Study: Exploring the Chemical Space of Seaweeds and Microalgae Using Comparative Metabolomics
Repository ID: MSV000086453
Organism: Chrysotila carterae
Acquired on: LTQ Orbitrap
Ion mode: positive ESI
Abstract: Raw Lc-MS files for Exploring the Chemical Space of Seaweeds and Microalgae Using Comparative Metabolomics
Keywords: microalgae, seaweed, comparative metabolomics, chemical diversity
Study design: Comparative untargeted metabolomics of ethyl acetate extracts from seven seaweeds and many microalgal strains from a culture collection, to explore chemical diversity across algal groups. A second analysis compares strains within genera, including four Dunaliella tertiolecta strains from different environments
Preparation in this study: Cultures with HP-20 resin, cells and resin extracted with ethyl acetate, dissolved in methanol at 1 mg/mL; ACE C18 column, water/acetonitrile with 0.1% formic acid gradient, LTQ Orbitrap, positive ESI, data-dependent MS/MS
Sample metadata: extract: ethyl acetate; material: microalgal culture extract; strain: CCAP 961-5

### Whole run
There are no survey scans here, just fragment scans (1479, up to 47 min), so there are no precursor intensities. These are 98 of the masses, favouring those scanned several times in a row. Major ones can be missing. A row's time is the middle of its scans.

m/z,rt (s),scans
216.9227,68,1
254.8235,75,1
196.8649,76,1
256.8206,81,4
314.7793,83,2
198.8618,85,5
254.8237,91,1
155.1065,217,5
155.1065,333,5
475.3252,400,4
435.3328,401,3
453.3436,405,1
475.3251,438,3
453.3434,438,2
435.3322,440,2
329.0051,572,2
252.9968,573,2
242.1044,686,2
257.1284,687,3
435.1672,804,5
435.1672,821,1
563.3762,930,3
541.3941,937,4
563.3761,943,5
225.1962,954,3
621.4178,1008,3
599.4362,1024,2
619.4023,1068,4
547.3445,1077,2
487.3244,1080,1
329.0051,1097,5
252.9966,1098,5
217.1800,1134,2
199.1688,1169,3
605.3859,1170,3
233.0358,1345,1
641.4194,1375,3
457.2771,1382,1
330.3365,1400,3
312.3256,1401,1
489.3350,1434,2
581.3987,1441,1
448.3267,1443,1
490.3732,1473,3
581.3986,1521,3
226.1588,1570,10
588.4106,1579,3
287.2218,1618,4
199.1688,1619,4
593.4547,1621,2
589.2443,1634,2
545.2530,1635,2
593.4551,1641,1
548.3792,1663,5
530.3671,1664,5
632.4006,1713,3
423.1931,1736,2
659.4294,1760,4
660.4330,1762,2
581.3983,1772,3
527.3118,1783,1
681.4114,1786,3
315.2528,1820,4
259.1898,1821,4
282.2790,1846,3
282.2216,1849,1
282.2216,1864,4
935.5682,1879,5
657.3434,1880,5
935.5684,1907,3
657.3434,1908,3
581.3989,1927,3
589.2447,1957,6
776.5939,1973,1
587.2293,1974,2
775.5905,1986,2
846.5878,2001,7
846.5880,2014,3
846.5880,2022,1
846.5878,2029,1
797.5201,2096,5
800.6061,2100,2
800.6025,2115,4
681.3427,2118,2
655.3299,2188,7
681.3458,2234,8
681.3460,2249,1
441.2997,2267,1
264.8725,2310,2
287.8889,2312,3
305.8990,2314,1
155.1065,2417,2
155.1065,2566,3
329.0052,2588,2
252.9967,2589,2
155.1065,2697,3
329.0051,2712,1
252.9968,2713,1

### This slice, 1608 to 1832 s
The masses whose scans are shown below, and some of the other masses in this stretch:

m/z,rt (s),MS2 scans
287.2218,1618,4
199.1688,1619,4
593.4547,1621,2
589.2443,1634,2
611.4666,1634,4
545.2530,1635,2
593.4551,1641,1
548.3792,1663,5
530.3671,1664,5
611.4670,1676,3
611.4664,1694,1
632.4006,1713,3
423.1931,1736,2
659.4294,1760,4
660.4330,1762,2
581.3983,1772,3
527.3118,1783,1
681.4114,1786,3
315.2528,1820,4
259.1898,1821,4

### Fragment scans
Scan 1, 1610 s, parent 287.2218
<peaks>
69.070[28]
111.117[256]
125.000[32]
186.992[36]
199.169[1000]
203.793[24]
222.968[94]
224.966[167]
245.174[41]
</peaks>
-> C16H31O4+; most likely C16H30O4 as [M+H]+. No structure assigned. Estimated probability 1.00.
Annotated peaks:
  245.174 C13H25O4+ (loss of C3H6)
  199.169 C12H23O2+ (loss of C4H8O2)
  111.117 C8H15+
Chance of each structure for C16H30O4 [M+H]+:
  2,2,4-Trimethyl-1,3-pentadienol diisobutyrate, CC(C)C(=O)OCC(C)(C)C(OC(=O)C(C)C)C(C)C: 19%
  CCCOC(=O)C(C)(C)CCC(C)(C)C(=O)OCCC (in silico): 4%
  dipropyl 2-(2-methylpropyl)-2-propan-2-ylpropanedioate, CCCOC(=O)C(CC(C)C)(C(=O)OCCC)C(C)C: 3%
  not listed: 74%

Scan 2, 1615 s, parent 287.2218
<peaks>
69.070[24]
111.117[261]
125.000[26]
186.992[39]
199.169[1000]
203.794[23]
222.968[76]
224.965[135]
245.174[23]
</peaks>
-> C16H31O4+; most likely C16H30O4 as [M+H]+. No structure assigned. Estimated probability 1.00.
Annotated peaks:
  199.169 C12H23O2+ (loss of C4H8O2)
  111.117 C8H15+
Chance of each structure for C16H30O4 [M+H]+:
  2,2,4-Trimethyl-1,3-pentadienol diisobutyrate, CC(C)C(=O)OCC(C)(C)C(OC(=O)C(C)C)C(C)C: 19%
  CCCOC(=O)C(C)(C)CCC(C)(C)C(=O)OCCC (in silico): 4%
  dipropyl 2-(2-methylpropyl)-2-propan-2-ylpropanedioate, CCCOC(=O)C(CC(C)C)(C(=O)OCCC)C(C)C: 3%
  not listed: 74%

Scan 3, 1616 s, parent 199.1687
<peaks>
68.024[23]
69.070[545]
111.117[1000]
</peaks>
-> Composition C12H23O2+; not identified further. Estimated probability 1.00.
Annotated peaks:
  111.117 C8H15+ (loss of C4H8O2)
  69.070 C5H9+

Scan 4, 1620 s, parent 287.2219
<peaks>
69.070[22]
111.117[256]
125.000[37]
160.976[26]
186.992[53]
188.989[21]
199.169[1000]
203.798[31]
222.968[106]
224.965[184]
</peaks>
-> C16H31O4+; most likely C16H30O4 as [M+H]+. No structure assigned. Estimated probability 1.00.
Annotated peaks:
  199.169 C12H23O2+ (loss of C4H8O2)
  111.117 C8H15+
Chance of each structure for C16H30O4 [M+H]+:
  2,2,4-Trimethyl-1,3-pentadienol diisobutyrate, CC(C)C(=O)OCC(C)(C)C(OC(=O)C(C)C)C(C)C: 19%
  CCCOC(=O)C(C)(C)CCC(C)(C)C(=O)OCCC (in silico): 4%
  dipropyl 2-(2-methylpropyl)-2-propan-2-ylpropanedioate, CCCOC(=O)C(CC(C)C)(C(=O)OCCC)C(C)C: 3%
  not listed: 74%

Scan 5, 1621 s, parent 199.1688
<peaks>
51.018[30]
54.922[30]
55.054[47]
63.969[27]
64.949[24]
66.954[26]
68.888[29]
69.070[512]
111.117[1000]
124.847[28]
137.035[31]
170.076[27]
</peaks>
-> Composition C12H23O2+; not identified further. Estimated probability 1.00.
Annotated peaks:
  111.117 C8H15+ (loss of C4H8O2)
  69.070 C5H9+
  55.054 C4H7+

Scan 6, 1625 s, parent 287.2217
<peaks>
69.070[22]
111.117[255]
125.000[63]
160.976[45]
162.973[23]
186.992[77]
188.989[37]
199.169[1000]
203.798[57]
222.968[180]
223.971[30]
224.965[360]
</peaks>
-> C16H31O4+; most likely C16H30O4 as [M+H]+. No structure assigned. Estimated probability 1.00.
Annotated peaks:
  199.169 C12H23O2+ (loss of C4H8O2)
  111.117 C8H15+
Chance of each structure for C16H30O4 [M+H]+:
  2,2,4-Trimethyl-1,3-pentadienol diisobutyrate, CC(C)C(=O)OCC(C)(C)C(OC(=O)C(C)C)C(C)C: 19%
  CCCOC(=O)C(C)(C)CCC(C)(C)C(=O)OCCC (in silico): 4%
  dipropyl 2-(2-methylpropyl)-2-propan-2-ylpropanedioate, CCCOC(=O)C(CC(C)C)(C(=O)OCCC)C(C)C: 3%
  not listed: 74%

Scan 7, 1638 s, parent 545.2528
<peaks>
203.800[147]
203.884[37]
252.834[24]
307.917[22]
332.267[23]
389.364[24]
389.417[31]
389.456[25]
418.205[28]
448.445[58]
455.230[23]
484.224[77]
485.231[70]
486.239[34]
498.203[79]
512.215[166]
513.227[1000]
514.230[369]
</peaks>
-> Ion formula probably C34H33N4O3+.

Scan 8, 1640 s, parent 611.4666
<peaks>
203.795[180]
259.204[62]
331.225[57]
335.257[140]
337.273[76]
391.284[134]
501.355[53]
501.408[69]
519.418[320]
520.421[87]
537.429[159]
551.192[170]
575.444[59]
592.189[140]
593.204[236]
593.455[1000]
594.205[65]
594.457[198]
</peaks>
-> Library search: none. Candidate ion formulas, none certain: C39H63O5+, score 0.95. Top candidate: [M+H]+ of C39H62O5. If C39H63O5+: fragment formulas: 593.455 C39H61O4+, 537.429 C36H57O3+, 519.418 C36H55O2+, 501.408 C36H53O+, 391.284 C24H39O4+, 337.273 C21H37O3+, 335.257 C21H35O3+. Neutral losses: H2O to 593.455.

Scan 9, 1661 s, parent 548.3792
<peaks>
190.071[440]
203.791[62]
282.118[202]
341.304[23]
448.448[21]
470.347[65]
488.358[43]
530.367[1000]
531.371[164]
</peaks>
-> C28H54NO9+; most likely C28H53NO9 as [M+H]+. No structure assigned.

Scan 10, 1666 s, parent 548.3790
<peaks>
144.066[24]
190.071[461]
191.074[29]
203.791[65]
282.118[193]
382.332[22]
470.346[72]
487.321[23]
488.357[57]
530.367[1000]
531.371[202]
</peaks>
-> C28H54NO9+; most likely C28H53NO9 as [M+H]+. No structure assigned.

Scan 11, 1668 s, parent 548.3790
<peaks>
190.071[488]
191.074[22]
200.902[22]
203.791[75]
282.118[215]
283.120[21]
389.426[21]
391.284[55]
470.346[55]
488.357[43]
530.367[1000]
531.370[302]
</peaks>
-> C28H54NO9+; most likely C28H53NO9 as [M+H]+. No structure assigned.

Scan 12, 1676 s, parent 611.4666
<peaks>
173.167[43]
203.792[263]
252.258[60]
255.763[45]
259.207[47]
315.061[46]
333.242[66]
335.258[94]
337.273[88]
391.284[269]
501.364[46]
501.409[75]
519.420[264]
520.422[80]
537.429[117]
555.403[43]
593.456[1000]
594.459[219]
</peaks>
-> Ion formula probably C39H63O5+. Estimated probability 0.65.
Annotated peaks:
  593.456 C39H61O4+ (loss of H2O)
  555.403 C35H55O5+ (loss of C4H8)
  537.429 C36H57O3+ (loss of C3H6O2)
  519.420 C36H55O2+ (loss of C3H8O3)
  501.409 C36H53O+
  391.284 C24H39O4+
  337.273 C21H37O3+
  335.258 C21H35O3+
  333.242 C21H33O3+

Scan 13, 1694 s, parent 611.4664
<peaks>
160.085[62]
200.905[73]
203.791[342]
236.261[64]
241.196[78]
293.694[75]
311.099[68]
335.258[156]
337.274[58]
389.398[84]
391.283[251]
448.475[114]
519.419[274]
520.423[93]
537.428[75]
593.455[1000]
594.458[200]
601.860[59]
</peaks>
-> Ion formula probably C39H63O5+. A better scan would help confirm this. Estimated probability 0.71.
Annotated peaks:
  593.455 C39H61O4+ (loss of H2O)
  519.419 C36H55O2+ (loss of C3H8O3)
  391.283 C24H39O4+
  337.274 C21H37O3+
  335.258 C21H35O3+
  241.196 C18H25+

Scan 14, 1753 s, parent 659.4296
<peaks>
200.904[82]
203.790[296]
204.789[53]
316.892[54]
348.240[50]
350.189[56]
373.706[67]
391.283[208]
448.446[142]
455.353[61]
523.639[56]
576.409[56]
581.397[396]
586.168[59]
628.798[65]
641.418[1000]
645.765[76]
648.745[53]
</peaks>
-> Ion formula probably C42H59O6+. A better scan would help confirm this.

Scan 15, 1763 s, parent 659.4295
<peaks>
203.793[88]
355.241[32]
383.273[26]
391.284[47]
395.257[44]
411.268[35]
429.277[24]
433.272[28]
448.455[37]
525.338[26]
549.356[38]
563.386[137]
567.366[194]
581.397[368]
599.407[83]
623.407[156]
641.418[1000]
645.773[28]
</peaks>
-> Ion formula probably C42H59O6+.

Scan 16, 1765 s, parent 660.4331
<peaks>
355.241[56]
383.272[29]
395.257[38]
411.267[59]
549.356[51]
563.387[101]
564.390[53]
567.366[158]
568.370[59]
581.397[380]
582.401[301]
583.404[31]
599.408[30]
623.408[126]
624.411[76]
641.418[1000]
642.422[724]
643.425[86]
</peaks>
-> Ion formula probably C42H59O6+. What was isolated is the M+1 isotope of that ion.

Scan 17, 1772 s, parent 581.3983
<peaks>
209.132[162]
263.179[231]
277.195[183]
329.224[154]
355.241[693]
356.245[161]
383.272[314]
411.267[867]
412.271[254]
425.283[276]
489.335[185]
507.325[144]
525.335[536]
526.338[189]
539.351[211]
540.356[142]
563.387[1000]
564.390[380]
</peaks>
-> C40H53O3+; most likely C40H52O3 as [M+H]+. No structure assigned. Estimated probability 0.75. Likely class: Prenol lipids.
Annotated peaks:
  539.351 C37H47O3+ (loss of C3H6)
  525.335 C36H45O3+ (loss of C4H8)
  507.325 C36H43O2+ (loss of C4H10O)
  425.283 C31H37O+
  411.267 C30H35O+
  383.272 C29H35+
  355.241 C27H31+
  277.195 C21H25+
  263.179 C20H23+
  209.132 C16H17+

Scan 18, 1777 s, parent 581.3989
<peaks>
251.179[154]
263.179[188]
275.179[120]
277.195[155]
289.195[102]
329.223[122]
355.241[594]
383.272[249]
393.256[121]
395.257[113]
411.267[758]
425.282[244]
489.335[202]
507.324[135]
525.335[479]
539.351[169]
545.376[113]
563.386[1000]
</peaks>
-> C40H53O3+; most likely C40H52O3 as [M+H]+. No structure assigned. Estimated probability 0.76. Likely class: Prenol lipids.
Annotated peaks:
  545.376 C40H49O+ (loss of 2 H2O)
  539.351 C37H47O3+ (loss of C3H6)
  507.324 C36H43O2+ (loss of C4H10O)
  489.335 C33H45O3+ (loss of C7H8)
  411.267 C30H35O+
  395.257 C26H35O3+
  355.241 C27H31+
  289.195 C22H25+
  277.195 C21H25+
  275.179 C21H23+
  263.179 C20H23+
  251.179 C19H23+

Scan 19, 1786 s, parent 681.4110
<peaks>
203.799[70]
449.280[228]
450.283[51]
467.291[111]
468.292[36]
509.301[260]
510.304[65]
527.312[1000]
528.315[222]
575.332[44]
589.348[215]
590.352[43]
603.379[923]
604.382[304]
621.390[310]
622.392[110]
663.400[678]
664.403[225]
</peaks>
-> [M+Na]+ of C42H58O6; best candidate, uncertain: Fucoxanthin, CC(=O)OC1CC(C)(C)C(=C=CC(C)=CC=CC(C)=CC=CC=C(C)C=CC=C(C)C(=O)CC23OC2(C)CC(O)CC3(C)C)C(C)(O)C1.

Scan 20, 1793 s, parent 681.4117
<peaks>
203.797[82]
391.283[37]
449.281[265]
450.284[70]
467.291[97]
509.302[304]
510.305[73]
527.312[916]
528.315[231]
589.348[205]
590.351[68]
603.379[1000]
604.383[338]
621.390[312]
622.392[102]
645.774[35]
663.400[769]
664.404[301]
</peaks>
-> [M+Na]+ of C42H58O6; best candidate, uncertain: Fucoxanthin, CC(=O)OC1CC(C)(C)C(=C=CC(C)=CC=CC(C)=CC=CC=C(C)C=CC=C(C)C(=O)CC23OC2(C)CC(O)CC3(C)C)C(C)(O)C1. Estimated probability 0.65.
Annotated peaks:
  621.390 C40H54NaO4+ (loss of C2H4O2)
  603.379 C40H52NaO3+ (loss of C2H6O3)
  589.348 C35H50NaO6+ (loss of C7H8)
  527.312 C33H44NaO4+
  509.302 C33H42NaO3+
  467.291 C31H40NaO2+
  449.281 C31H38NaO+
Chance of each structure for C42H58O6 [M+Na]+:
  Fucoxanthin, CC(=O)OC1CC(C)(C)C(=C=CC(C)=CC=CC(C)=CC=CC=C(C)C=CC=C(C)C(=O)CC23OC2(C)CC(O)CC3(C)C)C(C)(O)C1: 65%
  CC(=O)OC1CC(C)(C)C2(C=CC(C)=CC=CC(C)=CC=CC=C(C)C=CC=C(C)C(=O)CC34OC3(C)CC(O)CC4(C)C)OC2(C)C1: 3%
  not listed: 32%

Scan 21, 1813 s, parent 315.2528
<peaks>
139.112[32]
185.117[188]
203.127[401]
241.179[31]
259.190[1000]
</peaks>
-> [M+H]+ of C18H34O4, probably Dibutyl sebacate, CCCCOC(=O)CCCCCCCCC(=O)OCCCC. Estimated probability 0.87. Likely class: Fatty Acyls.
Annotated peaks:
  259.190 C14H27O4+ (*OC(=O)CCCCCCCCC(=O)OCCCC)
  203.127 C10H19O4+
  185.117 C10H17O3+
Chance of each structure for C18H34O4 [M+H]+:
  Dibutyl sebacate, CCCCOC(=O)CCCCCCCCC(=O)OCCCC: 87%
  not listed: 13%

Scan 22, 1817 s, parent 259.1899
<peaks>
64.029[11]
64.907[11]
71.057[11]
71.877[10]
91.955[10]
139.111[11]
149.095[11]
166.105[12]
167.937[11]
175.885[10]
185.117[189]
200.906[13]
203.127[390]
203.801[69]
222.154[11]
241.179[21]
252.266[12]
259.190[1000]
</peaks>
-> C14H27O4+; most likely C14H26O4 as [M+H]+. No structure assigned. A better scan would help confirm this. Estimated probability 0.77.
Annotated peaks:
  259.190 precursor
  241.179 C14H25O3+ (loss of H2O)
  203.127 C10H19O4+ (loss of C4H8)
  185.117 C10H17O3+ (loss of C4H10O)
Chance of each structure for C14H26O4 [M+H]+:
  dibutyladipate, CCCCOC(=O)CCCCC(=O)OCCCC: 7%
  Diisobutyl adipate, CC(C)COC(=O)CCCCC(=O)OCC(C)C: 3%
  10-butoxy-10-oxodecanoic acid, CCCCOC(=O)CCCCCCCCC(=O)O (in silico): 3%
  not listed: 87%

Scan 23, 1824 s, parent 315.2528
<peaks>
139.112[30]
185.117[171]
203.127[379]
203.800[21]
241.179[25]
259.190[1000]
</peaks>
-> [M+H]+ of C18H34O4, probably Dibutyl sebacate, CCCCOC(=O)CCCCCCCCC(=O)OCCCC. Estimated probability 0.87. Likely class: Fatty Acyls.
Annotated peaks:
  259.190 C14H27O4+ (*OC(=O)CCCCCCCCC(=O)OCCCC)
  203.127 C10H19O4+
  185.117 C10H17O3+
Chance of each structure for C18H34O4 [M+H]+:
  Dibutyl sebacate, CCCCOC(=O)CCCCCCCCC(=O)OCCCC: 87%
  not listed: 13%

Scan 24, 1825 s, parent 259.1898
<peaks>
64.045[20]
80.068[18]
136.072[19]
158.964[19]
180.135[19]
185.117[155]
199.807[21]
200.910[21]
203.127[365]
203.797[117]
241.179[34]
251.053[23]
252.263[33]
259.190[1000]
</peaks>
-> C14H27O4+; most likely C14H26O4 as [M+H]+. No structure assigned. A better scan would help confirm this. Estimated probability 0.79.
Annotated peaks:
  259.190 precursor
  203.127 C10H19O4+ (loss of C4H8)
  185.117 C10H17O3+ (loss of C4H10O)
Chance of each structure for C14H26O4 [M+H]+:
  dibutyladipate, CCCCOC(=O)CCCCC(=O)OCCCC: 8%
  Diisobutyl adipate, CC(C)COC(=O)CCCCC(=O)OCC(C)C: 4%
  10-butoxy-10-oxodecanoic acid, CCCCOC(=O)CCCCCCCCC(=O)O (in silico): 3%
  not listed: 85%

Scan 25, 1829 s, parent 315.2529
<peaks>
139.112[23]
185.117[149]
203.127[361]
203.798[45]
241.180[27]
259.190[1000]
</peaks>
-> [M+H]+ of C18H34O4, probably Dibutyl sebacate, CCCCOC(=O)CCCCCCCCC(=O)OCCCC. Estimated probability 0.87. Likely class: Fatty Acyls.
Annotated peaks:
  259.190 C14H27O4+ (*OC(=O)CCCCCCCCC(=O)OCCCC)
  203.127 C10H19O4+
  185.117 C10H17O3+
Chance of each structure for C18H34O4 [M+H]+:
  Dibutyl sebacate, CCCCOC(=O)CCCCCCCCC(=O)OCCCC: 87%
  not listed: 13%

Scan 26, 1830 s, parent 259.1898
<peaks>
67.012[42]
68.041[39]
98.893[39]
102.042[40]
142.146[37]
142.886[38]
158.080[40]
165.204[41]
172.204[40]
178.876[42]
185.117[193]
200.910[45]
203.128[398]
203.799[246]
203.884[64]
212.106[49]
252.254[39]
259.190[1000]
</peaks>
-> Composition C14H27O4+; not identified further. A better scan would help confirm this.

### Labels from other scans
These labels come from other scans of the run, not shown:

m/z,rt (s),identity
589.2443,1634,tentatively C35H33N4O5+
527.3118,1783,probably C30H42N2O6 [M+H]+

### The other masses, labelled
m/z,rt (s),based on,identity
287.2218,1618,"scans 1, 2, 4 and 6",probably C16H30O4 [M+H]+
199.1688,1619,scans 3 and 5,C12H23O2+
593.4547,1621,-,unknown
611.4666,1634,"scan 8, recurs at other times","unknown (perhaps background, or a peak's tail)"
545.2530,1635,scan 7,tentatively C34H33N4O3+
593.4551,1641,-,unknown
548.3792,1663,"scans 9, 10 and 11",probably C28H53NO9 [M+H]+
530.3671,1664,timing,probably [M+H-H2O]+ of the molecule that gives 548.3792 (C28H53NO9)
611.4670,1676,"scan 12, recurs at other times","tentatively C39H63O5+ (perhaps background, or a peak's tail)"
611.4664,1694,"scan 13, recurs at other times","tentatively C39H63O5+ (perhaps background, or a peak's tail)"
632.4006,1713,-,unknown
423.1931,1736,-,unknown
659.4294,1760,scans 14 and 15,tentatively C42H59O6+
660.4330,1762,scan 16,perhaps an isotope peak of C42H59O6+
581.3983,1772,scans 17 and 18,probably C40H52O3 [M+H]+
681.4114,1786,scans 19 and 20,"tentatively Fucoxanthin, C42H58O6 [M+Na]+"
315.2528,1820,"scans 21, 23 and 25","likely Dibutyl sebacate, C18H34O4 [M+H]+, usually a lab contaminant"
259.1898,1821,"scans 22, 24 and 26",probably C14H26O4 [M+H]+

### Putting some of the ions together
- At 1663 s, 2 masses probably come from one molecule, C28H53NO9: 548.3792 [M+H]+ and 530.3671 [M+H-H2O]+.